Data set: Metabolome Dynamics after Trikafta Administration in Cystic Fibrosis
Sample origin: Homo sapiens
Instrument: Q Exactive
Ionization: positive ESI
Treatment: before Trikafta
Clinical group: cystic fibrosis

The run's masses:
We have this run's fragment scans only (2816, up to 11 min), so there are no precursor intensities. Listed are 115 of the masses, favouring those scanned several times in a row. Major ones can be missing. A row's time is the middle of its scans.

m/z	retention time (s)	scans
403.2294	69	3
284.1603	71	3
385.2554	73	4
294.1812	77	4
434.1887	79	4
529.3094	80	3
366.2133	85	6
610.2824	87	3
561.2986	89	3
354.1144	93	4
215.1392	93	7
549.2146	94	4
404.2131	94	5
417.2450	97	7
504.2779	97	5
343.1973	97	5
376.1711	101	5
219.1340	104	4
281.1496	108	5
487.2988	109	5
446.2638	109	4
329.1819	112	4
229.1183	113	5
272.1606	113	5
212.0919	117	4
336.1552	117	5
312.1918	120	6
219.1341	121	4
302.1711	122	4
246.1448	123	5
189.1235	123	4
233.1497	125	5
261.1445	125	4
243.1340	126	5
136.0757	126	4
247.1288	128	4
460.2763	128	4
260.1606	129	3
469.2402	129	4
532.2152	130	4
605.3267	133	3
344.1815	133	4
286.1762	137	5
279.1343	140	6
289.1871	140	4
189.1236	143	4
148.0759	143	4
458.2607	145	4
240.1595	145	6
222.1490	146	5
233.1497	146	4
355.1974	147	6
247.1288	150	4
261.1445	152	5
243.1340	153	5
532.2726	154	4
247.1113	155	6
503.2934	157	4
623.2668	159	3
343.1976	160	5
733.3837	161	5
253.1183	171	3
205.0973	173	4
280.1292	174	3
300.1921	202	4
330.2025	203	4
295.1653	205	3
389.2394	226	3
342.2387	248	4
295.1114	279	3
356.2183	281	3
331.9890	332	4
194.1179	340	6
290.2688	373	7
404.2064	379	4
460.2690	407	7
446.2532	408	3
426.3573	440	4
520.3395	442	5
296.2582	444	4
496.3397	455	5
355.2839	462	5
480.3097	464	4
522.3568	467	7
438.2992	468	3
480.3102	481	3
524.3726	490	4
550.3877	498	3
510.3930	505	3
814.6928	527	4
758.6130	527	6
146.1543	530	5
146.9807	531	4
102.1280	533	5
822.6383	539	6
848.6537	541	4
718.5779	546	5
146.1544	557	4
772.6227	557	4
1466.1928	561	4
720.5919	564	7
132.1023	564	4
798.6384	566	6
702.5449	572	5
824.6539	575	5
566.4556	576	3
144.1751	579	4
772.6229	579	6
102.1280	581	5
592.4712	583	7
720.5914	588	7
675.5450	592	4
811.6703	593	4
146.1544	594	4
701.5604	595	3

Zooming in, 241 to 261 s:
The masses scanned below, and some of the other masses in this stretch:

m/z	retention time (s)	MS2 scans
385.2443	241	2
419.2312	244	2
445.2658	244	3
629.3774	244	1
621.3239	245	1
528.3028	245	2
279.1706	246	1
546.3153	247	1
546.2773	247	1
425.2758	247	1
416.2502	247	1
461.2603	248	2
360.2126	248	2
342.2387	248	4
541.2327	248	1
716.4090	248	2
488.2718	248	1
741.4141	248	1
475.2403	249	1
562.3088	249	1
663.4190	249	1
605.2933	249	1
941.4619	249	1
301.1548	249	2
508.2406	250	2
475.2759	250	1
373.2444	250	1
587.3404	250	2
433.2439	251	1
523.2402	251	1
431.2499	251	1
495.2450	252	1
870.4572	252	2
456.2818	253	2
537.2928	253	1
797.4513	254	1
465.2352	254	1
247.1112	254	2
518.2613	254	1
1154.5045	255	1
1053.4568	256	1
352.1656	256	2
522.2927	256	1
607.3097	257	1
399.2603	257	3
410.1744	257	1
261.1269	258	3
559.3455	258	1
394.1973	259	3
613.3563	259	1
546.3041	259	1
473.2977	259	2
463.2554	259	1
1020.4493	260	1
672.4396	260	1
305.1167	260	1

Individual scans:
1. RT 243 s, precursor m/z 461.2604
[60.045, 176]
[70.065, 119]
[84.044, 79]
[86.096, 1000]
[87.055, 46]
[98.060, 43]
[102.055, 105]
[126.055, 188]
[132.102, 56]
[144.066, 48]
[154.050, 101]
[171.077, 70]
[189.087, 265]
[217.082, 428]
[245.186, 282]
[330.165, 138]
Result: Ion C20H37N4O8+, likely [M+H]+ of C20H36N4O8; structure open. Likely class: Polypeptides.
Assigned peaks: m/z 60.045 C2H6NO+ | m/z 70.065 C4H8N+ | m/z 84.044 C4H6NO+ | m/z 86.096 C5H12N+ | m/z 87.055 C3H7N2O+ | m/z 98.060 C5H8NO+ | m/z 102.055 C4H8NO2+ | m/z 126.055 C6H8NO2+ | m/z 132.102 C6H14NO2+ | m/z 144.066 C6H10NO3+ | m/z 154.050 C7H8NO3+ | m/z 171.077 C7H11N2O3+ | m/z 189.087 C7H13N2O4+ | m/z 217.082 C8H13N2O5+ | m/z 245.186 C12H25N2O3+ | m/z 330.165 C14H24N3O6+

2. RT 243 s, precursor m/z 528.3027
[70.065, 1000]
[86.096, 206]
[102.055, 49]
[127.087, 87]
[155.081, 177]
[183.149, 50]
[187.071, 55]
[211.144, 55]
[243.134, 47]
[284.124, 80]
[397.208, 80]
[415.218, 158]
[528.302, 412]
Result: Ion C24H42N5O8+, likely [M+H]+ of C24H41N5O8; structure open.
Assigned peaks: m/z 70.065 C4H8N+ | m/z 86.096 C5H12N+ | m/z 102.055 C4H8NO2+ | m/z 127.087 C6H11N2O+ | m/z 155.081 C7H11N2O2+ | m/z 183.149 C10H19N2O+ | m/z 187.071 C7H11N2O4+ | m/z 211.144 C11H19N2O2+ | m/z 243.134 C11H19N2O4+ | m/z 284.124 C12H18N3O5+ | m/z 397.208 C18H29N4O6+ | m/z 415.218 C18H31N4O7+ | m/z 528.302 precursor

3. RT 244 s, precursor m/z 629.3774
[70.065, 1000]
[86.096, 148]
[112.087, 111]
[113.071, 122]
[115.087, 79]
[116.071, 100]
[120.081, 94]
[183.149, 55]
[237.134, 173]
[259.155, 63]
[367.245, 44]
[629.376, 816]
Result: Ion C31H49N8O6+, likely [M+H]+ of C31H48N8O6; structure open. Likely class: Polypeptides.
Candidates for C31H48N8O6 [M+H]+, with the chance of each: CC(C)CC(N)C(=O)N1CCCC1C(=O)NC(CCCNC(=N)N)C(=O)NC(Cc1ccccc1)C(=O)N1CCCC1C(=O)O (in silico): 9% | CCC(C)C(N)C(=O)N1CCCC1C(=O)NC(CCCNC(=N)N)C(=O)NC(Cc1ccccc1)C(=O)N1CCCC1C(=O)O (in silico): 4% | not listed: 87%
Assigned peaks: m/z 70.065 C4H8N+ | m/z 86.096 C5H12N+ | m/z 112.087 C5H10N3+ | m/z 113.071 C5H9N2O+ | m/z 115.087 C5H11N2O+ | m/z 116.071 C5H10NO2+ | m/z 120.081 C8H10N+ | m/z 183.149 C10H19N2O+ | m/z 367.245 C17H31N6O3+ | m/z 629.376 precursor

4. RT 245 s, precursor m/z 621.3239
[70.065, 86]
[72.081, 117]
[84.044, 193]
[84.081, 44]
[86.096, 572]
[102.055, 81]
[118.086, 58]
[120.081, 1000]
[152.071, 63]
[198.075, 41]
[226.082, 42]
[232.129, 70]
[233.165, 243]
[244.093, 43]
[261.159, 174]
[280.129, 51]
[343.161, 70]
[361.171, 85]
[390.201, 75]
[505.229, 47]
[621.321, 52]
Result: Ion C29H45N6O9+, likely [M+H]+ of C29H44N6O9; structure open. Likely class: Carboxylic acids and derivatives.
Candidates for C29H44N6O9 [M+H]+, with the chance of each: CC(C)CC(NC(=O)C(N)Cc1ccccc1)C(=O)NC(CCC(=O)O)C(=O)NC(CC(N)=O)C(=O)NC(C(=O)O)C(C)C (in silico): 17% | not listed: 83%
Assigned peaks: m/z 70.065 C4H8N+ | m/z 72.081 C4H10N+ | m/z 84.044 C4H6NO+ | m/z 84.081 C5H10N+ | m/z 86.096 C5H12N+ | m/z 102.055 C4H8NO2+ | m/z 118.086 C5H12NO2+ | m/z 120.081 C8H10N+ | m/z 152.071 C8H10NO2+ | m/z 226.082 C9H12N3O4+ | m/z 232.129 C9H18N3O4+ | m/z 233.165 C14H21N2O+ | m/z 244.093 C9H14N3O5+ | m/z 261.159 C15H21N2O2+ | m/z 280.129 C13H18N3O4+ | m/z 343.161 C14H23N4O6+ | m/z 361.171 C14H25N4O7+ | m/z 390.201 C20H28N3O5+ | m/z 505.229 C24H33N4O8+ | m/z 621.321 precursor

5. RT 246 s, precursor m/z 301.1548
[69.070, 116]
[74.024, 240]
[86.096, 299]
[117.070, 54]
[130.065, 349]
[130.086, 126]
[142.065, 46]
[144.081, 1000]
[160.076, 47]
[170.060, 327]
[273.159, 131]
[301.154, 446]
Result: Composition C17H21N2O3+; not identified further.
Assigned peaks: m/z 69.070 C5H9+ | m/z 74.024 C2H4NO2+ | m/z 86.096 C5H12N+ | m/z 117.070 C9H9+ | m/z 130.065 C9H8N+ | m/z 130.086 C6H12NO2+ | m/z 142.065 C10H8N+ | m/z 144.081 C10H10N+ | m/z 160.076 C10H10NO+ | m/z 170.060 C11H8NO+ | m/z 273.159 C16H21N2O2+ | m/z 301.154 precursor

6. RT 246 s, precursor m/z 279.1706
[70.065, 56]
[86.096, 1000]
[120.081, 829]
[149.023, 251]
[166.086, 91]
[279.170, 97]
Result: C15H22N2O3, [M+H]+: H-Leu-Phe-OH or an isomer (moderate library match). CC(C)CC(N)C(=O)NC(Cc1ccccc1)C(=O)O. (Carboxylic acids and derivatives).
Assigned peaks: m/z 70.065 C4H8N+ | m/z 86.096 C5H12N+ | m/z 120.081 C8H10N+ | m/z 149.023 C8H5O3+ | m/z 166.086 C9H12NO2+ | m/z 279.170 precursor

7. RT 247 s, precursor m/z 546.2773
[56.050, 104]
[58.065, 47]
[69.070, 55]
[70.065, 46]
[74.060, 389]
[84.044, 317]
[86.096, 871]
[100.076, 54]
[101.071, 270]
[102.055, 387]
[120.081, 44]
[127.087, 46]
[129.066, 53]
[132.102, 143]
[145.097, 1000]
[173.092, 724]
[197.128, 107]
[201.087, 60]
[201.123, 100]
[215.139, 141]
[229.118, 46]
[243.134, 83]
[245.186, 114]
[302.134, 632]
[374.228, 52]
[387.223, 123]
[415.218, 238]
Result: Ion C23H40N5O10+, likely [M+H]+ of C23H39N5O10; structure open. Likely class: Carboxylic acids and derivatives.
Assigned peaks: m/z 56.050 C3H6N+ | m/z 58.065 C3H8N+ | m/z 69.070 C5H9+ | m/z 70.065 C4H8N+ | m/z 74.060 C3H8NO+ | m/z 84.044 C4H6NO+ | m/z 86.096 C5H12N+ | m/z 100.076 C5H10NO+ | m/z 101.071 C4H9N2O+ | m/z 102.055 C4H8NO2+ | m/z 120.081 C8H10N+ | m/z 127.087 C6H11N2O+ | m/z 129.066 C5H9N2O2+ | m/z 132.102 C6H14NO2+ | m/z 145.097 C6H13N2O2+ | m/z 173.092 C7H13N2O3+ | m/z 197.128 C10H17N2O2+ | m/z 201.087 C8H13N2O4+ | m/z 201.123 C9H17N2O3+ | m/z 215.139 C10H19N2O3+ | m/z 229.118 C10H17N2O4+ | m/z 243.134 C11H19N2O4+ | m/z 245.186 C12H25N2O3+ | m/z 302.134 C12H20N3O6+ | m/z 374.228 C17H32N3O6+ | m/z 415.218 C18H31N4O7+

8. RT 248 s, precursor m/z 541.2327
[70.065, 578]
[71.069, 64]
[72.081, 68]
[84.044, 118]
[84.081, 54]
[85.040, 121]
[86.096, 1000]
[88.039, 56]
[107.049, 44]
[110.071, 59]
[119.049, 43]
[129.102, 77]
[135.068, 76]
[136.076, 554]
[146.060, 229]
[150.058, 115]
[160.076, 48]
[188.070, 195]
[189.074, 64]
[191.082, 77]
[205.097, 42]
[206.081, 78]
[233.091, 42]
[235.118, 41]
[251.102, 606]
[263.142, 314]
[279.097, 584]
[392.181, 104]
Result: Ion C24H37N4O8S+, likely [M+H]+ of C24H36N4O8S; structure open. Likely class: Polypeptides.
Candidates for C24H36N4O8S [M+H]+, with the chance of each: CSCCC(NC(=O)C(CC(C)C)NC(=O)C(Cc1ccc(O)cc1)NC(=O)C(N)CC(=O)O)C(=O)O (in silico): 13% | CCC(C)C(NC(=O)C(Cc1ccc(O)cc1)NC(=O)C(N)CC(=O)O)C(=O)NC(CCSC)C(=O)O (in silico): 4% | not listed: 83%
Assigned peaks: m/z 70.065 C4H8N+ | m/z 72.081 C4H10N+ | m/z 84.044 C4H6NO+ | m/z 84.081 C5H10N+ | m/z 85.040 C3H5N2O+ | m/z 86.096 C5H12N+ | m/z 88.039 C3H6NO2+ | m/z 107.049 C7H7O+ | m/z 110.071 C5H8N3+ | m/z 119.049 C8H7O+ | m/z 129.102 C6H13N2O+ | m/z 136.076 C8H10NO+ | m/z 146.060 C9H8NO+ | m/z 150.058 C5H12NO2S+ | m/z 160.076 C10H10NO+ | m/z 188.070 C11H10NO2+ | m/z 191.082 C10H11N2O2+ | m/z 205.097 C11H13N2O2+ | m/z 206.081 C11H12NO3+ | m/z 233.091 C12H13N2O3+ | m/z 251.102 C12H15N2O4+ | m/z 279.097 C13H15N2O5+

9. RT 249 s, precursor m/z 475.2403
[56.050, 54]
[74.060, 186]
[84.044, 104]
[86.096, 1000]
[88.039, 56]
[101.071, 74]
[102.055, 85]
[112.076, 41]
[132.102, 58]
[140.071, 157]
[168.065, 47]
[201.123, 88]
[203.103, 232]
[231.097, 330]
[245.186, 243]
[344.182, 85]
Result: Ion C20H35N4O9+, likely [M+H]+ of C20H34N4O9; structure open. Likely class: Polypeptides. A better scan would help confirm this.
Assigned peaks: m/z 56.050 C3H6N+ | m/z 74.060 C3H8NO+ | m/z 84.044 C4H6NO+ | m/z 86.096 C5H12N+ | m/z 88.039 C3H6NO2+ | m/z 101.071 C4H9N2O+ | m/z 102.055 C4H8NO2+ | m/z 112.076 C6H10NO+ | m/z 132.102 C6H14NO2+ | m/z 140.071 C7H10NO2+ | m/z 168.065 C8H10NO3+ | m/z 201.123 C9H17N2O3+ | m/z 203.103 C8H15N2O4+ | m/z 231.097 C9H15N2O5+ | m/z 245.186 C12H25N2O3+ | m/z 344.182 C15H26N3O6+

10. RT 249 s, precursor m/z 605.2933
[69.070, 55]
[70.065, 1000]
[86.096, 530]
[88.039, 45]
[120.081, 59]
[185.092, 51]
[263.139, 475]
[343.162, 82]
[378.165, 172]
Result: Ion C28H41N6O9+, likely [M+H]+ of C28H40N6O9; structure open. Likely class: Polypeptides.
Candidates for C28H40N6O9 [M+H]+, with the chance of each: CCC(C)C(N)C(=O)NC(CC(N)=O)C(=O)NC(CC(=O)O)C(=O)N1CCCC1C(=O)NC(Cc1ccccc1)C(=O)O (in silico): 17% | not listed: 83%
Assigned peaks: m/z 69.070 C5H9+ | m/z 70.065 C4H8N+ | m/z 86.096 C5H12N+ | m/z 88.039 C3H6NO2+ | m/z 120.081 C8H10N+ | m/z 185.092 C8H13N2O3+ | m/z 263.139 C14H19N2O3+ | m/z 343.162 C14H23N4O6+ | m/z 378.165 C18H24N3O6+

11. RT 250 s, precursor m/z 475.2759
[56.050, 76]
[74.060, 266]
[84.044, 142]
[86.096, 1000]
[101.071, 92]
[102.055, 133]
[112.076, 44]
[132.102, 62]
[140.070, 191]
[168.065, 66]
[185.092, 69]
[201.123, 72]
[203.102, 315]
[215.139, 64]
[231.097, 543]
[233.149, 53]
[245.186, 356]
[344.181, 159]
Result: Ion C21H39N4O8+, likely [M+H]+ of C21H38N4O8; structure open.
Assigned peaks: m/z 56.050 C3H6N+ | m/z 74.060 C3H8NO+ | m/z 84.044 C4H6NO+ | m/z 86.096 C5H12N+ | m/z 101.071 C4H9N2O+ | m/z 102.055 C4H8NO2+ | m/z 112.076 C6H10NO+ | m/z 132.102 C6H14NO2+ | m/z 140.070 C7H10NO2+ | m/z 168.065 C8H10NO3+ | m/z 185.092 C8H13N2O3+ | m/z 201.123 C9H17N2O3+ | m/z 203.102 C8H15N2O4+ | m/z 215.139 C10H19N2O3+ | m/z 231.097 C9H15N2O5+ | m/z 233.149 C10H21N2O4+ | m/z 245.186 C12H25N2O3+ | m/z 344.181 C15H26N3O6+

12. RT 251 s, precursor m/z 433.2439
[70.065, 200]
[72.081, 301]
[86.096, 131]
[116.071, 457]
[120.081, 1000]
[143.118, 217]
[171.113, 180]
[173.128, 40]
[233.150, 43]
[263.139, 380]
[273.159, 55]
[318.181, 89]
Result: Ion C22H33N4O5+, likely [M+H]+ of C22H32N4O5; structure open. Likely class: Polypeptides.
Candidates for C22H32N4O5 [M+H]+, with the chance of each: CC(N)C(=O)NC(C(=O)NC(Cc1ccccc1)C(=O)N1CCCC1C(=O)O)C(C)C (in silico): 14% | not listed: 86%
Assigned peaks: m/z 70.065 C4H8N+ | m/z 72.081 C4H10N+ | m/z 86.096 C5H12N+ | m/z 116.071 C5H10NO2+ | m/z 120.081 C8H10N+ | m/z 143.118 C7H15N2O+ | m/z 171.113 C8H15N2O2+ | m/z 173.128 C8H17N2O2+ | m/z 233.150 C10H21N2O4+ | m/z 263.139 C14H19N2O3+ | m/z 273.159 C16H21N2O2+ | m/z 318.181 C17H24N3O3+

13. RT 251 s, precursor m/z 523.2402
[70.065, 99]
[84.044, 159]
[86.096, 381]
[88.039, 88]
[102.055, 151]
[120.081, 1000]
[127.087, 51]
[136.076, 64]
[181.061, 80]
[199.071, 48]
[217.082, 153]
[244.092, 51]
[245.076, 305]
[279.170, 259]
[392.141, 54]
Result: Ion C24H35N4O9+, likely [M+H]+ of C24H34N4O9; structure open.
Assigned peaks: m/z 70.065 C4H8N+ | m/z 84.044 C4H6NO+ | m/z 86.096 C5H12N+ | m/z 88.039 C3H6NO2+ | m/z 102.055 C4H8NO2+ | m/z 120.081 C8H10N+ | m/z 127.087 C6H11N2O+ | m/z 136.076 C8H10NO+ | m/z 181.061 C8H9N2O3+ | m/z 199.071 C8H11N2O4+ | m/z 217.082 C8H13N2O5+ | m/z 244.092 C9H14N3O5+ | m/z 245.076 C9H13N2O6+ | m/z 279.170 C15H23N2O3+

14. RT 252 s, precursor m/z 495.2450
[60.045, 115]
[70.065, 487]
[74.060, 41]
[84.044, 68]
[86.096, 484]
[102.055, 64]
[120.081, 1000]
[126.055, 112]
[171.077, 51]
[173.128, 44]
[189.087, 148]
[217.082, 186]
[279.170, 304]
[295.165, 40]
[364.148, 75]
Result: Ion C23H35N4O8+, likely [M+H]+ of C23H34N4O8; structure open. Likely class: Polypeptides.
Assigned peaks: m/z 60.045 C2H6NO+ | m/z 70.065 C4H8N+ | m/z 74.060 C3H8NO+ | m/z 84.044 C4H6NO+ | m/z 86.096 C5H12N+ | m/z 102.055 C4H8NO2+ | m/z 120.081 C8H10N+ | m/z 126.055 C6H8NO2+ | m/z 171.077 C7H11N2O3+ | m/z 173.128 C8H17N2O2+ | m/z 189.087 C7H13N2O4+ | m/z 217.082 C8H13N2O5+ | m/z 279.170 C15H23N2O3+ | m/z 295.165 C15H23N2O4+

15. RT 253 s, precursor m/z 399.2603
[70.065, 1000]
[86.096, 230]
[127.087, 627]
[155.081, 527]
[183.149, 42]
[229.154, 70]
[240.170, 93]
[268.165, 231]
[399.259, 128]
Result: Ion C19H35N4O5+, likely [M+H]+ of C19H34N4O5; structure open. Likely class: Polypeptides.
Assigned peaks: m/z 70.065 C4H8N+ | m/z 86.096 C5H12N+ | m/z 127.087 C6H11N2O+ | m/z 155.081 C7H11N2O2+ | m/z 183.149 C10H19N2O+ | m/z 229.154 C11H21N2O3+ | m/z 240.170 C12H22N3O2+ | m/z 268.165 C13H22N3O3+ | m/z 399.259 precursor

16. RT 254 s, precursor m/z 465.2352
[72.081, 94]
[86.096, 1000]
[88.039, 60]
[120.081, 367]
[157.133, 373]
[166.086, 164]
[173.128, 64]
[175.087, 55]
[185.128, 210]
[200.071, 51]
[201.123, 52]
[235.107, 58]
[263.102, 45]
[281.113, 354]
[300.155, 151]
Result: Ion C22H33N4O7+, likely [M+H]+ of C22H32N4O7; structure open. Likely class: Polypeptides.
Candidates for C22H32N4O7 [M+H]+, with the chance of each: CC(C)CC(NC(=O)C(C)N)C(=O)NC(CC(=O)O)C(=O)NC(Cc1ccccc1)C(=O)O (in silico): 14% | CCC(C)C(NC(=O)C(C)N)C(=O)NC(CC(=O)O)C(=O)NC(Cc1ccccc1)C(=O)O (in silico): 3% | not listed: 83%
Assigned peaks: m/z 72.081 C4H10N+ | m/z 86.096 C5H12N+ | m/z 88.039 C3H6NO2+ | m/z 120.081 C8H10N+ | m/z 157.133 C8H17N2O+ | m/z 166.086 C9H12NO2+ | m/z 173.128 C8H17N2O2+ | m/z 175.087 C10H11N2O+ | m/z 185.128 C9H17N2O2+ | m/z 200.071 C12H10NO2+ | m/z 201.123 C9H17N2O3+ | m/z 235.107 C12H15N2O3+ | m/z 263.102 C13H15N2O4+ | m/z 281.113 C13H17N2O5+ | m/z 300.155 C13H22N3O5+

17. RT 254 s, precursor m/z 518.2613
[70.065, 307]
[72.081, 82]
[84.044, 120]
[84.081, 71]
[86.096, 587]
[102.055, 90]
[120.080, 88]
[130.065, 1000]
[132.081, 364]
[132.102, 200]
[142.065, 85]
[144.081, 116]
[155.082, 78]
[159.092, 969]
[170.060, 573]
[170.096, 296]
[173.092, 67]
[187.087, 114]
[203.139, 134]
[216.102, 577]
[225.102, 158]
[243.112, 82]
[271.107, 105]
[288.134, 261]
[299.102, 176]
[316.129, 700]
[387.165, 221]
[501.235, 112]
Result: Ion C25H36N5O7+, likely [M+H]+ of C25H35N5O7; structure open. Likely class: Polypeptides.
Candidates for C25H35N5O7 [M+H]+, with the chance of each: CC(C)CC(NC(=O)C(CCC(=O)O)NC(=O)C(N)Cc1c[nH]c2ccccc12)C(=O)NC(C)C(=O)O (in silico): 7% | CCC(C)C(NC(=O)C(CCC(=O)O)NC(=O)C(N)Cc1c[nH]c2ccccc12)C(=O)NC(C)C(=O)O (in silico): 3% | not listed: 90%
Assigned peaks: m/z 70.065 C4H8N+ | m/z 72.081 C4H10N+ | m/z 84.044 C4H6NO+ | m/z 84.081 C5H10N+ | m/z 86.096 C5H12N+ | m/z 102.055 C4H8NO2+ | m/z 120.080 C8H10N+ | m/z 130.065 C9H8N+ | m/z 132.081 C9H10N+ | m/z 132.102 C6H14NO2+ | m/z 142.065 C10H8N+ | m/z 144.081 C10H10N+ | m/z 155.082 C7H11N2O2+ | m/z 159.092 C10H11N2+ | m/z 170.060 C11H8NO+ | m/z 170.096 C12H12N+ | m/z 173.092 C7H13N2O3+ | m/z 187.087 C11H11N2O+ | m/z 203.139 C9H19N2O3+ | m/z 216.102 C13H14NO2+ | m/z 225.102 C14H13N2O+ | m/z 271.107 C15H15N2O3+ | m/z 288.134 C15H18N3O3+ | m/z 299.102 C16H15N2O4+ | m/z 316.129 C16H18N3O4+ | m/z 387.165 C19H23N4O5+ | m/z 501.235 C25H33N4O7+

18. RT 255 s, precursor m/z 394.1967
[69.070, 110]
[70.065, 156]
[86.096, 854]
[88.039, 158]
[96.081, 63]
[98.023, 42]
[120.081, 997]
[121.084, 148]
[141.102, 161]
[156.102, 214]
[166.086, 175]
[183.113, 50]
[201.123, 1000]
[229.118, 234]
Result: Tentatively Asp-Ile-Phe, CCC(C)C(NC(=O)C(N)CC(=O)O)C(=O)NC(Cc1ccccc1)C(=O)O or a related isomer (C19H27N3O6, [M+H]+). Likely class: Polypeptides.
Assigned peaks: m/z 69.070 C5H9+ | m/z 70.065 C4H8N+ | m/z 86.096 C5H12N+ | m/z 88.039 C3H6NO2+ | m/z 96.081 C6H10N+ | m/z 98.023 C4H4NO2+ | m/z 120.081 C8H10N+ | m/z 141.102 C7H13N2O+ | m/z 156.102 C8H14NO2+ | m/z 166.086 C9H12NO2+ | m/z 183.113 C9H15N2O2+ | m/z 201.123 C9H17N2O3+ | m/z 229.118 C10H17N2O4+

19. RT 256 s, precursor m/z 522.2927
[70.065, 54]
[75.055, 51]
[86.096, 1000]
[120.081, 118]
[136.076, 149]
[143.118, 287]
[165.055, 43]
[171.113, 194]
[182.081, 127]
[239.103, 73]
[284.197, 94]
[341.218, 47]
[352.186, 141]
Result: Ion C25H40N5O7+, likely [M+H]+ of C25H39N5O7; structure open. Likely class: Polypeptides.
Assigned peaks: m/z 70.065 C4H8N+ | m/z 75.055 C2H7N2O+ | m/z 86.096 C5H12N+ | m/z 120.081 C8H10N+ | m/z 136.076 C8H10NO+ | m/z 143.118 C7H15N2O+ | m/z 165.055 C9H9O3+ | m/z 171.113 C8H15N2O2+ | m/z 182.081 C9H12NO3+ | m/z 239.103 C11H15N2O4+ | m/z 284.197 C14H26N3O3+ | m/z 341.218 C16H29N4O4+ | m/z 352.186 C17H26N3O5+

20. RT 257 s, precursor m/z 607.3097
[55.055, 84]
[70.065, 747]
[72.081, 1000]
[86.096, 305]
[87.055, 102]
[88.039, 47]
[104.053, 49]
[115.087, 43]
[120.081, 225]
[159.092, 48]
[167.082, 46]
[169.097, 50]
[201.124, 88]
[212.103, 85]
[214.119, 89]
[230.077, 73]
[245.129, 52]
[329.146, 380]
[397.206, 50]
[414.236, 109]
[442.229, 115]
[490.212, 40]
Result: Ion C28H43N6O9+, likely [M+H]+ of C28H42N6O9; structure open. Likely class: Carboxylic acids and derivatives.
Candidates for C28H42N6O9 [M+H]+, with the chance of each: CCC(C)C(NC(=O)C(CC(=O)O)NC(=O)C(CC(N)=O)NC(=O)C(N)C(C)C)C(=O)NC(Cc1ccccc1)C(=O)O (in silico): 18% | not listed: 82%
Assigned peaks: m/z 55.055 C4H7+ | m/z 70.065 C4H8N+ | m/z 72.081 C4H10N+ | m/z 86.096 C5H12N+ | m/z 87.055 C3H7N2O+ | m/z 88.039 C3H6NO2+ | m/z 115.087 C5H11N2O+ | m/z 120.081 C8H10N+ | m/z 159.092 C10H11N2+ | m/z 167.082 C8H11N2O2+ | m/z 169.097 C8H13N2O2+ | m/z 201.124 C9H17N2O3+ | m/z 212.103 C9H14N3O3+ | m/z 214.119 C9H16N3O3+ | m/z 230.077 C8H12N3O5+ | m/z 245.129 C14H17N2O2+ | m/z 329.146 C13H21N4O6+ | m/z 442.229 C19H32N5O7+

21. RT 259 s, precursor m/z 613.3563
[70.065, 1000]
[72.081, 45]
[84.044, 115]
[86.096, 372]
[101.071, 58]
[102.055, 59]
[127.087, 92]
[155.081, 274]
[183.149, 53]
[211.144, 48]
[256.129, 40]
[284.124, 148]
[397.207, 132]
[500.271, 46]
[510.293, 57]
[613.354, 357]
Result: Ion C28H49N6O9+, likely [M+H]+ of C28H48N6O9; structure open.
Assigned peaks: m/z 70.065 C4H8N+ | m/z 72.081 C4H10N+ | m/z 84.044 C4H6NO+ | m/z 86.096 C5H12N+ | m/z 101.071 C4H9N2O+ | m/z 102.055 C4H8NO2+ | m/z 127.087 C6H11N2O+ | m/z 155.081 C7H11N2O2+ | m/z 183.149 C10H19N2O+ | m/z 211.144 C11H19N2O2+ | m/z 256.129 C11H18N3O4+ | m/z 284.124 C12H18N3O5+ | m/z 397.207 C18H29N4O6+ | m/z 500.271 C22H38N5O8+ | m/z 510.293 C24H40N5O7+ | m/z 613.354 precursor

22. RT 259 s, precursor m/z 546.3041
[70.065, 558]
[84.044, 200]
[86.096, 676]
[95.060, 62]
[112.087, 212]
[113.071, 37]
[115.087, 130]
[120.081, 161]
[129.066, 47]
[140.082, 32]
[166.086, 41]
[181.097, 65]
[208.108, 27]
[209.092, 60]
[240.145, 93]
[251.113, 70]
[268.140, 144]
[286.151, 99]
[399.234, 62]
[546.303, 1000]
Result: Ion C26H40N7O6+, likely [M+H]+ of C26H39N7O6; structure open. Likely class: Polypeptides.
Candidates for C26H39N7O6 [M+H]+, with the chance of each: CC(C)CC(NC(=O)C(CCCNC(=N)N)NC(=O)C1CCC(=O)N1)C(=O)NC(Cc1ccccc1)C(=O)O (in silico): 14% | CCC(C)C(NC(=O)C(CCCNC(=N)N)NC(=O)C1CCC(=O)N1)C(=O)NC(Cc1ccccc1)C(=O)O (in silico): 4% | not listed: 82%
Assigned peaks: m/z 70.065 C4H8N+ | m/z 84.044 C4H6NO+ | m/z 86.096 C5H12N+ | m/z 95.060 C5H7N2+ | m/z 112.087 C5H10N3+ | m/z 113.071 C5H9N2O+ | m/z 115.087 C5H11N2O+ | m/z 120.081 C8H10N+ | m/z 129.066 C5H9N2O2+ | m/z 140.082 C6H10N3O+ | m/z 166.086 C9H12NO2+ | m/z 181.097 C9H13N2O2+ | m/z 208.108 C10H14N3O2+ | m/z 209.092 C10H13N2O3+ | m/z 251.113 C11H15N4O3+ | m/z 268.140 C11H18N5O3+ | m/z 286.151 C11H20N5O4+ | m/z 399.234 C17H31N6O5+ | m/z 546.303 precursor

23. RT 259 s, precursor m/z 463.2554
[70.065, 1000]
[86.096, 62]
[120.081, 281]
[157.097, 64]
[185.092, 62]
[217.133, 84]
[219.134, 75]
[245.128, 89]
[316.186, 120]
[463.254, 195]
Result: Ion C23H35N4O6+, likely [M+H]+ of C23H34N4O6; structure open. Likely class: Polypeptides.
Candidates for C23H34N4O6 [M+H]+, with the chance of each: CC(C)CC(NC(=O)C(CO)NC(=O)C1CCCN1C(=O)C(N)Cc1ccccc1)C(=O)O (in silico): 19% | CCC(C)C(NC(=O)C(CO)NC(=O)C1CCCN1C(=O)C(N)Cc1ccccc1)C(=O)O (in silico): 4% | not listed: 77%
Assigned peaks: m/z 70.065 C4H8N+ | m/z 86.096 C5H12N+ | m/z 120.081 C8H10N+ | m/z 157.097 C7H13N2O2+ | m/z 185.092 C8H13N2O3+ | m/z 217.133 C13H17N2O+ | m/z 219.134 C9H19N2O4+ | m/z 245.128 C14H17N2O2+ | m/z 316.186 C14H26N3O5+ | m/z 463.254 precursor

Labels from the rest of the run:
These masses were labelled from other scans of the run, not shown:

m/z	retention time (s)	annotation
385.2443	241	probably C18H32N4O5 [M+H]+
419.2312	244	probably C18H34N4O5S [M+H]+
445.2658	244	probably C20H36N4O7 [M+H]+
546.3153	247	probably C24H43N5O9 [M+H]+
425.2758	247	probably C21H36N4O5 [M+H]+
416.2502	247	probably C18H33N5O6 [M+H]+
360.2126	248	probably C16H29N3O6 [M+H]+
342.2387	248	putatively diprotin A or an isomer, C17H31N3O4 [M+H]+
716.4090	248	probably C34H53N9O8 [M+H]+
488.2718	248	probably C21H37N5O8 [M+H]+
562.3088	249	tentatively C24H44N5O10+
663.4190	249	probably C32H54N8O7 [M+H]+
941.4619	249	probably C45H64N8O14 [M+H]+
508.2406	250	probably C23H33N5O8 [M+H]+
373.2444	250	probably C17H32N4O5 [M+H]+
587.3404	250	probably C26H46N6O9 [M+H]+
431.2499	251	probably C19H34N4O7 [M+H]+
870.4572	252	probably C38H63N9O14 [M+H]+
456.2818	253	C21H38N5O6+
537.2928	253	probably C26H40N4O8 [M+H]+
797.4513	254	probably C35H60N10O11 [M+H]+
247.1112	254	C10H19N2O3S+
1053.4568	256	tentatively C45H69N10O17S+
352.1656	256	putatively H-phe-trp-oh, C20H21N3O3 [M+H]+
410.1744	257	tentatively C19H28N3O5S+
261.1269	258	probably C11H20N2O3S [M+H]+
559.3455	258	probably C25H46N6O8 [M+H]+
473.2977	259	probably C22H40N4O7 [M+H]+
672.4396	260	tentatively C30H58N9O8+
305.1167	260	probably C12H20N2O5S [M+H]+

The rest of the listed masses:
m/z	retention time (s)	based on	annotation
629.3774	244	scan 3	probably C31H48N8O6 [M+H]+
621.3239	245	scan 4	probably C29H44N6O9 [M+H]+
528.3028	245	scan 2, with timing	probably [M+H-H2O]+ of the molecule that gives 546.3153 (C24H43N5O9)
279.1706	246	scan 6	tentatively H-Leu-Phe-OH or an isomer, C15H22N2O3 [M+H]+
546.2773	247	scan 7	probably C23H39N5O10 [M+H]+
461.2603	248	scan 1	probably C20H36N4O8 [M+H]+
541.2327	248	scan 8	probably C24H36N4O8S [M+H]+
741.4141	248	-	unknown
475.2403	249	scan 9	probably C20H34N4O9 [M+H]+
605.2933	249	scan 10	probably C28H40N6O9 [M+H]+
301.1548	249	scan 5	C17H21N2O3+
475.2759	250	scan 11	probably C21H38N4O8 [M+H]+
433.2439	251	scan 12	probably C22H32N4O5 [M+H]+
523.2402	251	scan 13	probably C24H34N4O9 [M+H]+
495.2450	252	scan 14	probably C23H34N4O8 [M+H]+
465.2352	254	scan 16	probably C22H32N4O7 [M+H]+
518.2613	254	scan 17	probably C25H35N5O7 [M+H]+
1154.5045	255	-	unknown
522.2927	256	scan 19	probably C25H39N5O7 [M+H]+
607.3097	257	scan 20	probably C28H42N6O9 [M+H]+
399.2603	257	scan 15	probably C19H34N4O5 [M+H]+
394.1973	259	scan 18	tentatively Asp-Ile-Phe or an isomer, C19H27N3O6 [M+H]+
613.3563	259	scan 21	probably C28H48N6O9 [M+H]+
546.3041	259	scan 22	probably C26H39N7O6 [M+H]+
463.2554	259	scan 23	probably C23H34N4O6 [M+H]+
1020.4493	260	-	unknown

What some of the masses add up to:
- At 247 s, 2 masses probably come from one molecule, C24H43N5O9: 546.3153 [M+H]+ and 528.3028 [M+H-H2O]+.